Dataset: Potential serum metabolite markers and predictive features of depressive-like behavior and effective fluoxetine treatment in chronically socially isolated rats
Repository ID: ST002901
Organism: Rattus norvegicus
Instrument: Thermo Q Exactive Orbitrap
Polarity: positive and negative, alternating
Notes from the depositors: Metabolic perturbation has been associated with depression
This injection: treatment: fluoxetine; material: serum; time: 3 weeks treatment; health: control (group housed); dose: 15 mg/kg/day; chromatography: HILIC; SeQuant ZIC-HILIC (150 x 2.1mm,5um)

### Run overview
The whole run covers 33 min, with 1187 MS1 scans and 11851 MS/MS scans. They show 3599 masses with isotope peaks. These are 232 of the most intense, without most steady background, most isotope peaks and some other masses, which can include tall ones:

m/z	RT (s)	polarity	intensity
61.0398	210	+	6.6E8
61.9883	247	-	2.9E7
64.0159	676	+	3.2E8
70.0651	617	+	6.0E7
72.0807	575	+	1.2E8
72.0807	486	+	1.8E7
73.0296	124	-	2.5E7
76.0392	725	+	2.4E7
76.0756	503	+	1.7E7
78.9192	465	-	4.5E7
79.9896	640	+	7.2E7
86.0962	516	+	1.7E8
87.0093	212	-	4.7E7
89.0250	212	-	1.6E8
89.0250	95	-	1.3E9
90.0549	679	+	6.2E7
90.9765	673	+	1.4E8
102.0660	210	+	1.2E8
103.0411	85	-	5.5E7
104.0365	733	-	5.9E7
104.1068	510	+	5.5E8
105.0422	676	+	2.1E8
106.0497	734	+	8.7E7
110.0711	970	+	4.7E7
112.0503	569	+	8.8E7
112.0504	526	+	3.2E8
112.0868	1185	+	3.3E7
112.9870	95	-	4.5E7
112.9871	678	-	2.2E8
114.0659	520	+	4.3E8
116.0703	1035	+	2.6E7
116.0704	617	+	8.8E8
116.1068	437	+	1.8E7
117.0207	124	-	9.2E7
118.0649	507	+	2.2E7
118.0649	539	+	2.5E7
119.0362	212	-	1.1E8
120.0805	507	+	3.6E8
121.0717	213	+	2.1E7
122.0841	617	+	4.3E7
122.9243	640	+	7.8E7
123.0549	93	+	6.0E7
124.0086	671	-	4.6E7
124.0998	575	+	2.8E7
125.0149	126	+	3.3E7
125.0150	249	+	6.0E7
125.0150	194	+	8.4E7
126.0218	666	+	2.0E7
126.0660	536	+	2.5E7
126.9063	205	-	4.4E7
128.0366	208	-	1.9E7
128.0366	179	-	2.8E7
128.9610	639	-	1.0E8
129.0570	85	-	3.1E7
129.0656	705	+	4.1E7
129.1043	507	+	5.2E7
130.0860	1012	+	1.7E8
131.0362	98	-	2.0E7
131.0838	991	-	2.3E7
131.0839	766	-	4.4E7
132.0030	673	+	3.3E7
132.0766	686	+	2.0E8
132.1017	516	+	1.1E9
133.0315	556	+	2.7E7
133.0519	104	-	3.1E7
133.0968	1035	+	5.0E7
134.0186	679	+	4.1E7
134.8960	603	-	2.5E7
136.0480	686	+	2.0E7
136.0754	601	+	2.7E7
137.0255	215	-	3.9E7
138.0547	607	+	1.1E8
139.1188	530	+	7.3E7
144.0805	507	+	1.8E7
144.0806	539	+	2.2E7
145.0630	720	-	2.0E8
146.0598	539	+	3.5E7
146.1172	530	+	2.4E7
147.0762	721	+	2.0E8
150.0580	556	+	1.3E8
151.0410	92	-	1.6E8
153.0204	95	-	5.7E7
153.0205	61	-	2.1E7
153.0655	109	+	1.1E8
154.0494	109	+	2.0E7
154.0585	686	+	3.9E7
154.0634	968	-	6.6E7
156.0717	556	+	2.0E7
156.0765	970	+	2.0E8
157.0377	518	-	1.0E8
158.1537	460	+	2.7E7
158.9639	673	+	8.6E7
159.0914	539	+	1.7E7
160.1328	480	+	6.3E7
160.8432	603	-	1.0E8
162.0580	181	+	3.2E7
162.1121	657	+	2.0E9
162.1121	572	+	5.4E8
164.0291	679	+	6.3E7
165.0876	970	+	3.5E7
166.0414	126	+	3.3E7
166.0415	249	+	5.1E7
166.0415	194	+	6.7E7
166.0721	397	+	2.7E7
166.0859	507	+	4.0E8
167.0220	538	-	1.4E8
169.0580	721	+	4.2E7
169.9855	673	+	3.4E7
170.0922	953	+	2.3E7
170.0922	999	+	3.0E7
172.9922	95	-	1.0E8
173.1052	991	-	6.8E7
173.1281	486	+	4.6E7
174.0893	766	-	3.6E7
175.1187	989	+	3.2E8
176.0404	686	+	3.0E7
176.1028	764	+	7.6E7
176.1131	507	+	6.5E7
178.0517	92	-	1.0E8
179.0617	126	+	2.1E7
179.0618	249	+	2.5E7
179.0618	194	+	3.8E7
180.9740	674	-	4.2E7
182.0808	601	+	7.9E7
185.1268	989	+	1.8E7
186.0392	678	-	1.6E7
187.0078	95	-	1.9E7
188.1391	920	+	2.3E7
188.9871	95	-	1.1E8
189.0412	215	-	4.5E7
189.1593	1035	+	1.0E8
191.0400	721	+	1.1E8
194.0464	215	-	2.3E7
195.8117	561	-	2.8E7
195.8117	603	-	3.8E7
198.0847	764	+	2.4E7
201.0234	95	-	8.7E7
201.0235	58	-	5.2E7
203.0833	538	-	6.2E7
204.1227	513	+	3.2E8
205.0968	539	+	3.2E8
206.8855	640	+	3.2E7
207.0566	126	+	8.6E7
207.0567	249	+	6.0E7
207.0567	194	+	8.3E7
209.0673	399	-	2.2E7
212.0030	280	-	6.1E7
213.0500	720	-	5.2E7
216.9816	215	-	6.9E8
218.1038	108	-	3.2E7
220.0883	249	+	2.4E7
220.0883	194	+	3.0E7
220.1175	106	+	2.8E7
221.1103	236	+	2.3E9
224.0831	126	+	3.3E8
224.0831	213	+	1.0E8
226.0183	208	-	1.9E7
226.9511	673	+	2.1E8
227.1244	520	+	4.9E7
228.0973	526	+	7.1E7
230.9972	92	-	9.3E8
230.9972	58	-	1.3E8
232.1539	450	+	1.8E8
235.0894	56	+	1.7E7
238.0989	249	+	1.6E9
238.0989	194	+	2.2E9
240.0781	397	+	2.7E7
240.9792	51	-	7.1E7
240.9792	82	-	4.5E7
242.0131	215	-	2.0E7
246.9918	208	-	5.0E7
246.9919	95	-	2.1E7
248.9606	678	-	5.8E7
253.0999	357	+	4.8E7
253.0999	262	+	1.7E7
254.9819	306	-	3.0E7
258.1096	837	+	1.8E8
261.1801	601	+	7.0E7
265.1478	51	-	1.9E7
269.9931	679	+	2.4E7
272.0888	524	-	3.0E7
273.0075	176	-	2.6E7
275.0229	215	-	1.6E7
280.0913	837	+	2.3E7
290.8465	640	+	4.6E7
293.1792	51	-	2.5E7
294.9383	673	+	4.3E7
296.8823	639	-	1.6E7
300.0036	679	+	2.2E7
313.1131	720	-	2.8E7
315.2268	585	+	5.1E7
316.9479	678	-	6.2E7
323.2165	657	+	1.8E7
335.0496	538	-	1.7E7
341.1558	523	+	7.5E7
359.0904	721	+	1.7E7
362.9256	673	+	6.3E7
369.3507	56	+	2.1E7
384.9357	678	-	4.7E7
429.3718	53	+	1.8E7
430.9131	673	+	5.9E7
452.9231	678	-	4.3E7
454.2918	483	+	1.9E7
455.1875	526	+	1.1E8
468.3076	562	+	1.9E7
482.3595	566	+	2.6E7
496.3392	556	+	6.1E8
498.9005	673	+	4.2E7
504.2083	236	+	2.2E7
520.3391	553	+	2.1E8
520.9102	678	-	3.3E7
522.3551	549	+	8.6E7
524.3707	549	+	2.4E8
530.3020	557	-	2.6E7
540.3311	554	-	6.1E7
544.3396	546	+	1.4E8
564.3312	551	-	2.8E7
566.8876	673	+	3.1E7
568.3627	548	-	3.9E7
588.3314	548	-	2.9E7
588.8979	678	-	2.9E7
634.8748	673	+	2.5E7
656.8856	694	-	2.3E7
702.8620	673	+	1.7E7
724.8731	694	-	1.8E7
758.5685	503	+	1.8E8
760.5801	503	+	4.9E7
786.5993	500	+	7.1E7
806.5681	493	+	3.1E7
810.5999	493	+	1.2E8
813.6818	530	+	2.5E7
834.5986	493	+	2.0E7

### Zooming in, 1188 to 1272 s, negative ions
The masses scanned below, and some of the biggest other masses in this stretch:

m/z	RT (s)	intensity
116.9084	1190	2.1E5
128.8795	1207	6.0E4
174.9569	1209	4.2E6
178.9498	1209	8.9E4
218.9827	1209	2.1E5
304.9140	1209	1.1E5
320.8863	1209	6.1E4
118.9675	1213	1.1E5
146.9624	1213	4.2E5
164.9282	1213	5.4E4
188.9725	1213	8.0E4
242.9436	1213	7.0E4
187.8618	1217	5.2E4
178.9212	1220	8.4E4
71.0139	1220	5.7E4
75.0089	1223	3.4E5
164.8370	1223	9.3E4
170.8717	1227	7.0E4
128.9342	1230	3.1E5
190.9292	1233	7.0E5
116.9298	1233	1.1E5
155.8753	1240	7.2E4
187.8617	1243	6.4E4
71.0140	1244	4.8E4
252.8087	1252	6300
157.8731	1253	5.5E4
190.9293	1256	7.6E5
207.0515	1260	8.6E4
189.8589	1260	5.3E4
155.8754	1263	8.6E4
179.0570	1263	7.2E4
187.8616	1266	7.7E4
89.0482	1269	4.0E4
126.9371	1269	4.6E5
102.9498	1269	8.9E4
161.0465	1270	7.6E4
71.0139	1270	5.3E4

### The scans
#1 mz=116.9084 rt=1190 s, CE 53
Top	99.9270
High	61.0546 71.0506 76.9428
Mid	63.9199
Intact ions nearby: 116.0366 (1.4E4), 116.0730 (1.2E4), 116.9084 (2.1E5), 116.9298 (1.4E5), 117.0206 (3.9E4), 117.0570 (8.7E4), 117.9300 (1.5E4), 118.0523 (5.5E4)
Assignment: Reads as inorganic or metal-containing ion. (p = 0.65) The spectrum may be mixed.

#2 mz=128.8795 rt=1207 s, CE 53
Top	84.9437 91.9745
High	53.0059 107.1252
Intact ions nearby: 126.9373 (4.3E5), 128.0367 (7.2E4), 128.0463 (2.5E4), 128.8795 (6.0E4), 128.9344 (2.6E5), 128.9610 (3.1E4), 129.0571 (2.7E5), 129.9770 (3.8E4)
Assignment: Reads as inorganic or metal-containing ion. (p = 0.65) The spectrum may be mixed.

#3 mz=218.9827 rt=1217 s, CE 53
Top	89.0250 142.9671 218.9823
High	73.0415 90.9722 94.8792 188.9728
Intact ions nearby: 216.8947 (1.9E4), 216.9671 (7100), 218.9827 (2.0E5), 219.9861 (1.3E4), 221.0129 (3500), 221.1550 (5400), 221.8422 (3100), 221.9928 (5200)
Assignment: Reads as inorganic or metal-containing ion. (p = 0.65)

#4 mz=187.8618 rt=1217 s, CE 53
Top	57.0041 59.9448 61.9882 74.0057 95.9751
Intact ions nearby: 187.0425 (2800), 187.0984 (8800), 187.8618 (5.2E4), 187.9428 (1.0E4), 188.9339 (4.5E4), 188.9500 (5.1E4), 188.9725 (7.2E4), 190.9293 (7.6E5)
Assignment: Reads as inorganic or metal-containing ion. (p = 0.65)

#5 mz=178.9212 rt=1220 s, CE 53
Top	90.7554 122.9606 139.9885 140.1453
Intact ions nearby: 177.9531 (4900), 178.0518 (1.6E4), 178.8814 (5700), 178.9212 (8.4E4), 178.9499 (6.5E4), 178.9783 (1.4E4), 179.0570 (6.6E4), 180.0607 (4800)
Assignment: Reads as inorganic or metal-containing ion. This scan alone may not settle the call. (p = 0.78) The spectrum may be mixed.

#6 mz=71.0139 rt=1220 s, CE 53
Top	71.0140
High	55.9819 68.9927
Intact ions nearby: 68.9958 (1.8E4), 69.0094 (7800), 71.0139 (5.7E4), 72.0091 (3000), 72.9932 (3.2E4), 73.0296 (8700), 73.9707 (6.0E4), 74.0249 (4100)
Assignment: Best ion formula, uncertain: C3H3O2-. Another ion of the same compound would help confirm this.

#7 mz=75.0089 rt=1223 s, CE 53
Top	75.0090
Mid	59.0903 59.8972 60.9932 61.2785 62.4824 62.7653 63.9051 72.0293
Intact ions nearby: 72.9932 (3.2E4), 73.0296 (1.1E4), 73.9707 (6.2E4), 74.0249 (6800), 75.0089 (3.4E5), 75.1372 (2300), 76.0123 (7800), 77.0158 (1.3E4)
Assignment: Best ion formula, uncertain: C2H3O3-.

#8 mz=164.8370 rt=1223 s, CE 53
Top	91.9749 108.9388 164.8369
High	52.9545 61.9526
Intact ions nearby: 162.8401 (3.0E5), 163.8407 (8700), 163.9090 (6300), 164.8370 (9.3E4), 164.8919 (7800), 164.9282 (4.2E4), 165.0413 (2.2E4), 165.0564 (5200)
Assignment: Reads as inorganic or metal-containing ion. (p = 0.65)

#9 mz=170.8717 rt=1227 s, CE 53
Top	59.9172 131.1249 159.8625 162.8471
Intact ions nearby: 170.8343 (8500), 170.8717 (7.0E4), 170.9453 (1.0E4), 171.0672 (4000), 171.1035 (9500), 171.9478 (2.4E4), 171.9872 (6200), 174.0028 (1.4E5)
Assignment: Reads as inorganic or metal-containing ion. (p = 0.65)

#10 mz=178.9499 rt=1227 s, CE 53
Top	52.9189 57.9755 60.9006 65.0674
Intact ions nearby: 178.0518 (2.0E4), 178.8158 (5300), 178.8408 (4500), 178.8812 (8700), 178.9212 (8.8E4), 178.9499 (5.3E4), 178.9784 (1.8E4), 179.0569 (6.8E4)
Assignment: Reads as inorganic or metal-containing ion. (p = 0.65) The spectrum may be mixed.

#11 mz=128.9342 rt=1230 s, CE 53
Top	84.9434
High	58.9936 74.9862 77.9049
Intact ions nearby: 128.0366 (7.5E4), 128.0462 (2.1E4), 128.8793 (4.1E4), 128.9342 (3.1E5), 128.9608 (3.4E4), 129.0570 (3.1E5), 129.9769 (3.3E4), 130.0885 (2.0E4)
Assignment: Reads as inorganic or metal-containing ion. (p = 0.65) The spectrum may be mixed.

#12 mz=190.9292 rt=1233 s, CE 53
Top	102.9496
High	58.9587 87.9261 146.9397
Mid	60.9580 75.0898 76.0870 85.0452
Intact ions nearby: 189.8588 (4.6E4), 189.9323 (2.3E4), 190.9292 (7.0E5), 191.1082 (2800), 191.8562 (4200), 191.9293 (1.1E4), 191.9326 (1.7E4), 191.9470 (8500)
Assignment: Reads as inorganic or metal-containing ion. (p = 0.80)

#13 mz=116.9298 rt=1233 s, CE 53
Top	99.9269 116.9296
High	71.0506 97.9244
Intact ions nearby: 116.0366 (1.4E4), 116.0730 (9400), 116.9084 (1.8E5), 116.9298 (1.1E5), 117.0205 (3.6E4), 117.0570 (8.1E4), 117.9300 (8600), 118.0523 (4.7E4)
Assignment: Reads as inorganic or metal-containing ion. (p = 0.80) The spectrum may be mixed.

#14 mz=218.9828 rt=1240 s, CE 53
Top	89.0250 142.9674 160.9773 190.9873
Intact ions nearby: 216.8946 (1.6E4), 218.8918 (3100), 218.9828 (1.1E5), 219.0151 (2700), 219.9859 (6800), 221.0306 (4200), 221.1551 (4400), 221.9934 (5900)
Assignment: Reads as inorganic or metal-containing ion. (p = 0.80)

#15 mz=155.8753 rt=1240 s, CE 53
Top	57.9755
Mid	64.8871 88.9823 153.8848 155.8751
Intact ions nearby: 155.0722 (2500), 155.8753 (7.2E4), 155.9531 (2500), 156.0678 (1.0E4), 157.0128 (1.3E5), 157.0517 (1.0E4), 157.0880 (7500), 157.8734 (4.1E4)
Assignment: Reads as inorganic or metal-containing ion. This scan alone may not settle the call. (p = 0.78)

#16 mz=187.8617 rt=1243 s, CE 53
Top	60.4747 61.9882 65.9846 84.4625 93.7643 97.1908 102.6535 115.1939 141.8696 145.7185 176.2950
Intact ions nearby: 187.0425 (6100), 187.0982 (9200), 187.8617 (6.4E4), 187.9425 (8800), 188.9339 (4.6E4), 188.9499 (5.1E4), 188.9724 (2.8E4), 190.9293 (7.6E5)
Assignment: Reads as inorganic or metal-containing ion. This scan alone may not settle the call. (p = 0.78)

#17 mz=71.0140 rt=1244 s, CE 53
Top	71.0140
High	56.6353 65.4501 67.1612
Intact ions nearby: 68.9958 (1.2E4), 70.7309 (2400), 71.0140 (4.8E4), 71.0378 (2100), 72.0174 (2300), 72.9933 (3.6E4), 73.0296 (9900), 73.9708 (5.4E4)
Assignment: Best ion formula, uncertain: C3H3O2-. Another ion of the same compound would help confirm this. Much of the strong signal is not assigned to this ion.

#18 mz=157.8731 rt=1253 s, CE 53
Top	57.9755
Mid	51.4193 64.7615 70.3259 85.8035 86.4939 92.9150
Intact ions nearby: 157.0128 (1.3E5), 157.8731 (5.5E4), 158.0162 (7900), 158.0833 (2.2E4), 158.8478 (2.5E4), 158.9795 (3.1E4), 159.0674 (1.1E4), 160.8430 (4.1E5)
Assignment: Reads as inorganic or metal-containing ion. This scan alone may not settle the call. (p = 0.78)

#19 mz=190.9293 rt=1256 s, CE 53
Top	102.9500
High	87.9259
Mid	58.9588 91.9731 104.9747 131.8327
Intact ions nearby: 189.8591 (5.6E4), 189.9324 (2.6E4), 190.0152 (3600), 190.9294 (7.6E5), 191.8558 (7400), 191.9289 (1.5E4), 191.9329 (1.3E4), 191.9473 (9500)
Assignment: Reads as inorganic or metal-containing ion. (p = 0.80)

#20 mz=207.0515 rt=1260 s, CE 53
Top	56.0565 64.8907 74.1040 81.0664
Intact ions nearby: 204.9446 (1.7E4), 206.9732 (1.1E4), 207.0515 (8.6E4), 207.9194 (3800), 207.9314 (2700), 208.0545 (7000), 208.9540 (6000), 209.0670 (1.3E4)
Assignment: Best ion formula, uncertain: C8H7N4O3-. Another ion of the same compound would help confirm this. Much of the strong signal is not assigned to this ion.

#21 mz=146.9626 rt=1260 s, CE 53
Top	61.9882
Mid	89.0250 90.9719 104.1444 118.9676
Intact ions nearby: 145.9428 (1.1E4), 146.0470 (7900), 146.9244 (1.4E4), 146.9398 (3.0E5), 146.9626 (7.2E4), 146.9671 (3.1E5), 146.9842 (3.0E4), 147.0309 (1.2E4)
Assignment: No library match. No formula scored well. The spectrum may be mixed.

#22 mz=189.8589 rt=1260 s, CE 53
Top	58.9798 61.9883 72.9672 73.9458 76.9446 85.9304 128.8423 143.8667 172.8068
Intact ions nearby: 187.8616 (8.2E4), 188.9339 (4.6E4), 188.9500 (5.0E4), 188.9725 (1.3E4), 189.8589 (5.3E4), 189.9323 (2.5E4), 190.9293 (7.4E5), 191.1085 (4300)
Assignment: Reads as inorganic or metal-containing ion. (p = 0.65)

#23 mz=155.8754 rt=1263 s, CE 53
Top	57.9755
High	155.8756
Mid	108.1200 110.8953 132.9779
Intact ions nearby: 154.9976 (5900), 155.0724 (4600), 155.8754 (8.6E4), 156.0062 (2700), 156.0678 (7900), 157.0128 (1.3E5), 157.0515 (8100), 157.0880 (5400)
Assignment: Reads as inorganic or metal-containing ion. (p = 0.65)

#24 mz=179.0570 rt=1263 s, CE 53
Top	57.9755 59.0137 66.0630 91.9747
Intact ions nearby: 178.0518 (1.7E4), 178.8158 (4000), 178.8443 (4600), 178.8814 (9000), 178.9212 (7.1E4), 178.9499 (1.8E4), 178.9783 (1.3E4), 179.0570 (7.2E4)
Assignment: Best ion formula, uncertain: C7H7N4O2-. Another ion of the same compound would help confirm this. Much of the strong signal is not assigned to this ion. The spectrum may be mixed.

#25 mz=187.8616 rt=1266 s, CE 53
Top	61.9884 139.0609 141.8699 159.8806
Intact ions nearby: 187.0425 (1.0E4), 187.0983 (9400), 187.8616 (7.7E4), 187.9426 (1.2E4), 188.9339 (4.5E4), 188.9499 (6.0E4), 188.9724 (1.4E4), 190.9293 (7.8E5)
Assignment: Reads as inorganic or metal-containing ion. This scan alone may not settle the call. (p = 0.78)

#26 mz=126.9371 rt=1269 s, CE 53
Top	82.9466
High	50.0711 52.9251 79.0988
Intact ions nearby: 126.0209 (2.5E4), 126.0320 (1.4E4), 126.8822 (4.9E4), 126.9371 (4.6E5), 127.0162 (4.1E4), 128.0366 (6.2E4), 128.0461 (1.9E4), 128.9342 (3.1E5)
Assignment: Reads as inorganic or metal-containing ion. This scan alone may not settle the call. (p = 0.78)

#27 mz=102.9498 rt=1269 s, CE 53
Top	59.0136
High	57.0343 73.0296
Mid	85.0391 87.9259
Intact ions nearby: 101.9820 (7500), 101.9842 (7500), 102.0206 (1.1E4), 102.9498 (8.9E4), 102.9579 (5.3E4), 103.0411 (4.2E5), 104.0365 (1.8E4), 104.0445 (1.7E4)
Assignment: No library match. No formula scored well. The spectrum may be mixed.

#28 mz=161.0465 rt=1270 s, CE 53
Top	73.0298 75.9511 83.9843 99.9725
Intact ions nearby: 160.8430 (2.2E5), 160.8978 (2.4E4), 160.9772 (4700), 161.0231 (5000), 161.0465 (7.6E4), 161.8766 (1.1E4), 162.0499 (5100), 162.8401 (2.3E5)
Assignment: Best ion formula, uncertain: C7H5N4O-. This scan alone may not settle the call. The spectrum may be mixed.

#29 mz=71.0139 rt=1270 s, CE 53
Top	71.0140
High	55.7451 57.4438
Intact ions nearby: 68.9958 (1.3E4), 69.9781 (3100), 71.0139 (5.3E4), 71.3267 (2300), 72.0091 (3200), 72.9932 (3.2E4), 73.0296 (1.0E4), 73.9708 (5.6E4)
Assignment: Best ion formula, uncertain: C3H3O2-. Another ion of the same compound would help confirm this.

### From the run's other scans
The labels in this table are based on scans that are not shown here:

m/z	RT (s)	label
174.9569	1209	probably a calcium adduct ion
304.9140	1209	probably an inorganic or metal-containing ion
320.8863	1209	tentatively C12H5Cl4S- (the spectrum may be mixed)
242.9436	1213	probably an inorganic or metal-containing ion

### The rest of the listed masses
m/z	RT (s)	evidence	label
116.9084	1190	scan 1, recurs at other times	probably an inorganic or metal-containing ion (perhaps background, or a peak's tail)
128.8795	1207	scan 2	probably an inorganic or metal-containing ion
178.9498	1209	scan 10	probably an inorganic or metal-containing ion
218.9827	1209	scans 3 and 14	probably an inorganic or metal-containing ion
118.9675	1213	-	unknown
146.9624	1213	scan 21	unknown
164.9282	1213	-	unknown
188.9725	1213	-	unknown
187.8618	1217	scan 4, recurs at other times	probably an inorganic or metal-containing ion (perhaps background, or a peak's tail)
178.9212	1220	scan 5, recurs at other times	probably an inorganic or metal-containing ion (perhaps background, or a peak's tail)
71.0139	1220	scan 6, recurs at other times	tentatively C3H3O2- (perhaps background, or a peak's tail)
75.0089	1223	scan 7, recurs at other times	tentatively C2H3O3- (perhaps background, or a peak's tail)
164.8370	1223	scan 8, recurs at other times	probably an inorganic or metal-containing ion (perhaps background, or a peak's tail)
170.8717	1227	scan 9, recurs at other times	probably an inorganic or metal-containing ion (perhaps background, or a peak's tail)
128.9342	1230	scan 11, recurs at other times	probably an inorganic or metal-containing ion (perhaps background, or a peak's tail)
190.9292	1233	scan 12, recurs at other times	probably an inorganic or metal-containing ion (perhaps background, or a peak's tail)
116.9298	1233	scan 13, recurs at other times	probably an inorganic or metal-containing ion (perhaps background, or a peak's tail)
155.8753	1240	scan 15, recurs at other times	probably an inorganic or metal-containing ion (perhaps background, or a peak's tail)
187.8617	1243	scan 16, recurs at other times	probably an inorganic or metal-containing ion (perhaps background, or a peak's tail)
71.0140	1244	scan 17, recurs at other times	tentatively C3H3O2- (the spectrum may be mixed) (perhaps background, or a peak's tail)
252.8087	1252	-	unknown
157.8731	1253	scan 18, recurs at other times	probably an inorganic or metal-containing ion (perhaps background, or a peak's tail)
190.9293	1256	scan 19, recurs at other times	probably an inorganic or metal-containing ion (perhaps background, or a peak's tail)
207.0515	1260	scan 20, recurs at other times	tentatively C8H7N4O3- (the spectrum may be mixed) (perhaps background, or a peak's tail)
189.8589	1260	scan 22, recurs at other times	probably an inorganic or metal-containing ion (perhaps background, or a peak's tail)
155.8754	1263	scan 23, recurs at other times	probably an inorganic or metal-containing ion (perhaps background, or a peak's tail)
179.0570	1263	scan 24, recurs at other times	tentatively C7H7N4O2- (the spectrum may be mixed) (perhaps background, or a peak's tail)
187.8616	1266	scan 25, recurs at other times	probably an inorganic or metal-containing ion (perhaps background, or a peak's tail)
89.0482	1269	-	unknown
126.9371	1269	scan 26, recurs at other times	probably an inorganic or metal-containing ion (perhaps background, or a peak's tail)
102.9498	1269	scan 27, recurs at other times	unknown (perhaps background, or a peak's tail)
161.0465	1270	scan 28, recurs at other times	tentatively C7H5N4O- (the spectrum may be mixed) (perhaps background, or a peak's tail)
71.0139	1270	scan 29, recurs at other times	tentatively C3H3O2- (perhaps background, or a peak's tail)